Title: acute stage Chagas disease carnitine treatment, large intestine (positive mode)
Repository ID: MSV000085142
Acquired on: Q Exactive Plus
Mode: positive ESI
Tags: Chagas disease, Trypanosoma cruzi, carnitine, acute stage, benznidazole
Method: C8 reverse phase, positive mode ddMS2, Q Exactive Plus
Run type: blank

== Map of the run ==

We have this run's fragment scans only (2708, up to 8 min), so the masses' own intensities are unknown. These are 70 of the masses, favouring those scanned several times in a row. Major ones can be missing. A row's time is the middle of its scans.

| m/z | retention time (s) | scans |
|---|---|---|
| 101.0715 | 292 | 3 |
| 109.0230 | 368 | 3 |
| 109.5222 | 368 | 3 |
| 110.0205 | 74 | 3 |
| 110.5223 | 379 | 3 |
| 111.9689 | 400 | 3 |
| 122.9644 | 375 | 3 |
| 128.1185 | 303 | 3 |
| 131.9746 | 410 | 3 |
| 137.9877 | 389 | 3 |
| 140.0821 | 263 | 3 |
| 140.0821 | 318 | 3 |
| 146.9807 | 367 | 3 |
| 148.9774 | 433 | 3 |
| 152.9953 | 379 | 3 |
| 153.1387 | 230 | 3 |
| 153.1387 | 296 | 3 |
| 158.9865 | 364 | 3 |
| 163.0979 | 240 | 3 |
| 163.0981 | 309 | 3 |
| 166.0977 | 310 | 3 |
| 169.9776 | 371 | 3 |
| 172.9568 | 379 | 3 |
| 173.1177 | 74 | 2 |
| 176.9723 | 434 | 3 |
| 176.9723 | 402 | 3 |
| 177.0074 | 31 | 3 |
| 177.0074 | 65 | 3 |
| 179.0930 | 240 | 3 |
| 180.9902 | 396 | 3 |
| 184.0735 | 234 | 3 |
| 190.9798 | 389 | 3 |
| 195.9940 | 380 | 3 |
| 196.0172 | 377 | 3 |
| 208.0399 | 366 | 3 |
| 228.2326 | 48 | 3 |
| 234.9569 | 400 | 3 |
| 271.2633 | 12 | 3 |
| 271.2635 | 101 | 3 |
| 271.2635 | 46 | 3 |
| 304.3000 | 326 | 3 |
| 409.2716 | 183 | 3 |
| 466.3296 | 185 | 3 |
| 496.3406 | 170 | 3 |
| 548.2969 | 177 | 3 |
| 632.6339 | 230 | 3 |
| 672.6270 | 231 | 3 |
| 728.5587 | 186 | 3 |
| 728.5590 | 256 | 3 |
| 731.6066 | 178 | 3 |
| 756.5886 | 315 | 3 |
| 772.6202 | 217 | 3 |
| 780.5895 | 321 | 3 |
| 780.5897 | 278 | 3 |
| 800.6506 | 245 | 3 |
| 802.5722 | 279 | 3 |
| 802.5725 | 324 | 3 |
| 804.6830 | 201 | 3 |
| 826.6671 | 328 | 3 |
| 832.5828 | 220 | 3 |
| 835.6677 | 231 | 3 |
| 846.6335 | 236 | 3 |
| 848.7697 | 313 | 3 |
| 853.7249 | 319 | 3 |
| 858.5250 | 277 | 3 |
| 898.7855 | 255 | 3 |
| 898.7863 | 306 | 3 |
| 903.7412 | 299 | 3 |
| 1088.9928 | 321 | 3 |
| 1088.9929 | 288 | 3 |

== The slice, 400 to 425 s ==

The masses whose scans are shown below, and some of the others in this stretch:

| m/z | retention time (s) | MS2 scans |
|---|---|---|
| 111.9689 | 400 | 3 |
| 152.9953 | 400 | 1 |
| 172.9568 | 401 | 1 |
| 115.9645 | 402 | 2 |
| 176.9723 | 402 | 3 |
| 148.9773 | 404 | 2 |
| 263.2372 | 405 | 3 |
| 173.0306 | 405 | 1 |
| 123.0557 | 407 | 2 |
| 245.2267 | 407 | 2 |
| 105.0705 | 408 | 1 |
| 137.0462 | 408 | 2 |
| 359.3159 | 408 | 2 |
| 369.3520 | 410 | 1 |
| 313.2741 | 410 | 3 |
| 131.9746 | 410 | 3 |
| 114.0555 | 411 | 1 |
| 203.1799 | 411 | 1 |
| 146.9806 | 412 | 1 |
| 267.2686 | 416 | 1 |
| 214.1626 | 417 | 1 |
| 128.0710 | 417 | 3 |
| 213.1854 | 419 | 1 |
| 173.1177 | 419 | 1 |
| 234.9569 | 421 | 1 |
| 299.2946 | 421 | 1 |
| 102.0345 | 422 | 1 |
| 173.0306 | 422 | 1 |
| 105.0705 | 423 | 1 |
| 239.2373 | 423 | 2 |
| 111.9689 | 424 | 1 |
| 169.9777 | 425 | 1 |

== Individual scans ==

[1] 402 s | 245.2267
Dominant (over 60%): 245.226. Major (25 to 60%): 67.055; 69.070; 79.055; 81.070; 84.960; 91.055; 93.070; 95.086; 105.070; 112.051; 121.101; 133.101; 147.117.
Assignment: Level 4: C18H29+.
Peak assignments:
  67.055: C5H7+
  69.070: C5H9+
  79.055: C6H7+
  81.070: C6H9+
  91.055: C7H7+
  93.070: C7H9+
  95.086: C7H11+
  105.070: C8H9+
  121.101: C9H13+
  133.101: C10H13+
  147.117: C11H15+
  245.226: precursor

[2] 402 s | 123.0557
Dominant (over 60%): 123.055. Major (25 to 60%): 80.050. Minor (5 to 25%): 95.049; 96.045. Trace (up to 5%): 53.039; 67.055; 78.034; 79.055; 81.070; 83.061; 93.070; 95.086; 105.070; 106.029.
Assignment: C6H6N2O, [M+H]+: Nicotinamide or an isomer (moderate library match). NC(=O)c1cccnc1 The spectrum does not separate it from Isonicotinamide (NC(=O)c1ccncc1).
Peak assignments:
  53.039: C4H5+
  78.034: C5H4N+
  80.050: C5H6N+
  96.045: C5H6NO+
  106.029: C6H4NO+
  123.055: precursor

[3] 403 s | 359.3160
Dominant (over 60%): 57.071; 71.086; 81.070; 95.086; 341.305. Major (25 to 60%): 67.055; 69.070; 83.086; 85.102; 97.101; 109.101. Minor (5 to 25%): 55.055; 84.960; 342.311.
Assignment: Likely formula C21H42O4 ([M+H]+, ion C21H43O4+). Estimated probability 0.98.
Peak assignments:
  55.055: C4H7+
  57.071: C4H9+
  67.055: C5H7+
  69.070: C5H9+
  71.086: C5H11+
  81.070: C6H9+
  83.086: C6H11+
  85.102: C6H13+
  95.086: C7H11+
  97.101: C7H13+
  109.101: C8H13+
  341.305: C21H41O3+

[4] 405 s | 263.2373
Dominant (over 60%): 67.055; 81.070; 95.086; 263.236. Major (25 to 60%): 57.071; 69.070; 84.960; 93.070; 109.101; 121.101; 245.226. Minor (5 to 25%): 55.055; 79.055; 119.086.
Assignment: Composition C18H31O+; not identified further. Estimated probability 1.00. Class: Fatty Acyls.
Peak assignments:
  55.055: C4H7+
  57.071: C4H9+
  67.055: C5H7+
  69.070: C5H9+
  79.055: C6H7+
  81.070: C6H9+
  93.070: C7H9+
  95.086: C7H11+
  109.101: C8H13+
  119.086: C9H11+
  121.101: C9H13+
  245.226: C18H29+
  263.236: precursor

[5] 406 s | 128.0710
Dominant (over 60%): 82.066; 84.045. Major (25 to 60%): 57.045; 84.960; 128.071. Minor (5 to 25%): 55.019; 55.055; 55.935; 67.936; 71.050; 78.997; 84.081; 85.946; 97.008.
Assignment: Composition C6H10NO2+; not identified further. Estimated probability 1.00.
Peak assignments:
  55.019: C3H3O+
  55.055: C4H7+
  71.050: C4H7O+
  82.066: C5H8N+
  84.045: C4H6NO+
  84.081: C5H10N+
  128.071: precursor

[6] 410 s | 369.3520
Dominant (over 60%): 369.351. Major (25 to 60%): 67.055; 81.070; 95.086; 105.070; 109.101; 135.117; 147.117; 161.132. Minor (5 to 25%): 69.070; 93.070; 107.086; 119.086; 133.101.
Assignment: Composition C27H45+; not identified further. Estimated probability 1.00. Class: Steroids and steroid derivatives.
Peak assignments:
  67.055: C5H7+
  69.070: C5H9+
  81.070: C6H9+
  93.070: C7H9+
  95.086: C7H11+
  105.070: C8H9+
  107.086: C8H11+
  109.101: C8H13+
  119.086: C9H11+
  133.101: C10H13+
  135.117: C10H15+
  147.117: C11H15+
  161.132: C12H17+
  369.351: precursor

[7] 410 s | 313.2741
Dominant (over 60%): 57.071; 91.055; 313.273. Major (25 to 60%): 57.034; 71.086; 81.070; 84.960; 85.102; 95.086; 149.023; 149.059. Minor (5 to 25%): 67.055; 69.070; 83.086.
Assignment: Composition C19H37O3+; not identified further. Estimated probability 1.00.
Peak assignments:
  57.034: C3H5O+
  57.071: C4H9+
  67.055: C5H7+
  69.070: C5H9+
  71.086: C5H11+
  81.070: C6H9+
  83.086: C6H11+
  85.102: C6H13+
  91.055: C7H7+
  95.086: C7H11+
  313.273: precursor

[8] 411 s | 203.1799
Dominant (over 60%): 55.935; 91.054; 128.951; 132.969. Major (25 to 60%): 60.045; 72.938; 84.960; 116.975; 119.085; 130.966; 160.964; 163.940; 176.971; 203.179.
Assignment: Ion formula probably C15H23+. Some main peaks are unassigned, so the spectrum may be mixed.

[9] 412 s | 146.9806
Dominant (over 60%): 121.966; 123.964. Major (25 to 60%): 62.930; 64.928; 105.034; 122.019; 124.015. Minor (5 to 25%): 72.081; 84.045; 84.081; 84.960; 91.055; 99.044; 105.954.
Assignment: Likely inorganic or metal-containing ion. A better scan would help confirm this. Estimated probability 0.77.

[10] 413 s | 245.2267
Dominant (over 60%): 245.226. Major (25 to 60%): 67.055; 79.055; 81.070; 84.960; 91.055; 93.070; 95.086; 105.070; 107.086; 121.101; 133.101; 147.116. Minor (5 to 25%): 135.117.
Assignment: The ion is best explained as C18H29+.
Peak assignments:
  67.055: C5H7+
  79.055: C6H7+
  81.070: C6H9+
  91.055: C7H7+
  93.070: C7H9+
  95.086: C7H11+
  105.070: C8H9+
  107.086: C8H11+
  121.101: C9H13+
  133.101: C10H13+
  135.117: C10H15+
  147.116: C11H15+
  245.226: precursor

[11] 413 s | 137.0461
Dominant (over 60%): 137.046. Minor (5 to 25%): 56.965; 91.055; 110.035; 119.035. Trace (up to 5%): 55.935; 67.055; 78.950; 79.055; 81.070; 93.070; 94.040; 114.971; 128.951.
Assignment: Likely formula C5H4N4O ([M+H]+, ion C5H5N4O+).

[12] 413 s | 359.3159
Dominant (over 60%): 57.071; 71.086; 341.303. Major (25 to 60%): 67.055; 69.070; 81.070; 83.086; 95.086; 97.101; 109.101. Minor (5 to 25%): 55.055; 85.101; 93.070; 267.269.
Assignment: Likely formula C21H42O4 ([M+H]+, ion C21H43O4+). Estimated probability 0.97. Class: Glycerolipids.
Peak assignments:
  55.055: C4H7+
  57.071: C4H9+
  67.055: C5H7+
  69.070: C5H9+
  71.086: C5H11+
  81.070: C6H9+
  83.086: C6H11+
  85.101: C6H13+
  93.070: C7H9+
  95.086: C7H11+
  97.101: C7H13+
  109.101: C8H13+
  267.269: C18H35O+

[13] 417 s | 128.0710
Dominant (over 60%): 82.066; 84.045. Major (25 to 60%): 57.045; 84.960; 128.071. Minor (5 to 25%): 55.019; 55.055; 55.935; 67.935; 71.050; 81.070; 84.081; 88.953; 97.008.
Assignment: Composition C6H10NO2+; not identified further. Estimated probability 1.00.
Peak assignments:
  55.019: C3H3O+
  55.055: C4H7+
  71.050: C4H7O+
  82.066: C5H8N+
  84.045: C4H6NO+
  84.081: C5H10N+
  128.071: precursor

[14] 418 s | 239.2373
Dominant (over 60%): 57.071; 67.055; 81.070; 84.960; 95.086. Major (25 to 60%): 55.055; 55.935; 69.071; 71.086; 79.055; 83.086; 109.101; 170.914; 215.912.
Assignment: Composition C16H31O+; not identified further. Estimated probability 0.98.
Candidates for C16H30O [M+H]+, with the chance of each:
  Hexadec-8-en-2-one, CCCCCCCC=CCCCCCC(C)=O (0.10)
  hexadeca-5,15-dien-7-ol, C=CCCCCCCCC(O)C=CCCCC (0.09)
  something else (0.81)
Peak assignments:
  55.055: C4H7+
  57.071: C4H9+
  67.055: C5H7+
  69.071: C5H9+
  71.086: C5H11+
  79.055: C6H7+
  81.070: C6H9+
  83.086: C6H11+
  95.086: C7H11+
  109.101: C8H13+

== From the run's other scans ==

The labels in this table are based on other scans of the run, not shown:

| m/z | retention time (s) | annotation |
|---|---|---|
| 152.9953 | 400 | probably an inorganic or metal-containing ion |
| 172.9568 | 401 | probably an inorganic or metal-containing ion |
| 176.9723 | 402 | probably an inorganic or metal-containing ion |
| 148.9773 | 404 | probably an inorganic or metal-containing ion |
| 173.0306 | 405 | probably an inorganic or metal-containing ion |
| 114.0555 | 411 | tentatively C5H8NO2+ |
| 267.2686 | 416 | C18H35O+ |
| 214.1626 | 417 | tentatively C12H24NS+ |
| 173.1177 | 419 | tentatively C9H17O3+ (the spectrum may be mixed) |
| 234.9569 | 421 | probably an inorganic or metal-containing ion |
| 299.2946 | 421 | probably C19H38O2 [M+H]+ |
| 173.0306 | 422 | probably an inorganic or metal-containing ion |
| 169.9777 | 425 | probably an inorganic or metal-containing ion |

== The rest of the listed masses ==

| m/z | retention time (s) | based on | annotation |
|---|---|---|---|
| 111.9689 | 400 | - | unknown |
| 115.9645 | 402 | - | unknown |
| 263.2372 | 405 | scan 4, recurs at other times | C18H31O+ (perhaps background, or a peak's tail) |
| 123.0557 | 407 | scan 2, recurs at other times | tentatively Nicotinamide or an isomer, C6H6N2O [M+H]+ (perhaps background, or a peak's tail) |
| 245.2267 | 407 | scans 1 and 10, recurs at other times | C18H29+ (perhaps background, or a peak's tail) |
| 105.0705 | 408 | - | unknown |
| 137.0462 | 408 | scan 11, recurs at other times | probably C5H4N4O [M+H]+ (perhaps background, or a peak's tail) |
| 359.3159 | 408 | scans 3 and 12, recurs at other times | probably C21H42O4 [M+H]+ (perhaps background, or a peak's tail) |
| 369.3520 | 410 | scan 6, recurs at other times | C27H45+ (perhaps background, or a peak's tail) |
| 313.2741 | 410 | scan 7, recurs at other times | C19H37O3+ (perhaps background, or a peak's tail) |
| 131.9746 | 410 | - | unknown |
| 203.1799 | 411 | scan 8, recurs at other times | tentatively C15H23+ (the spectrum may be mixed) (perhaps background, or a peak's tail) |
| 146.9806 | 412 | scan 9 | probably an inorganic or metal-containing ion |
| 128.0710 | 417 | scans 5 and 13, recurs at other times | C6H10NO2+ (perhaps background, or a peak's tail) |
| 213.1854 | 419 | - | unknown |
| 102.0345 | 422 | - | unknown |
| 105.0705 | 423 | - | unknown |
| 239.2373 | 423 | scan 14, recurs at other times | C16H31O+ (perhaps background, or a peak's tail) |
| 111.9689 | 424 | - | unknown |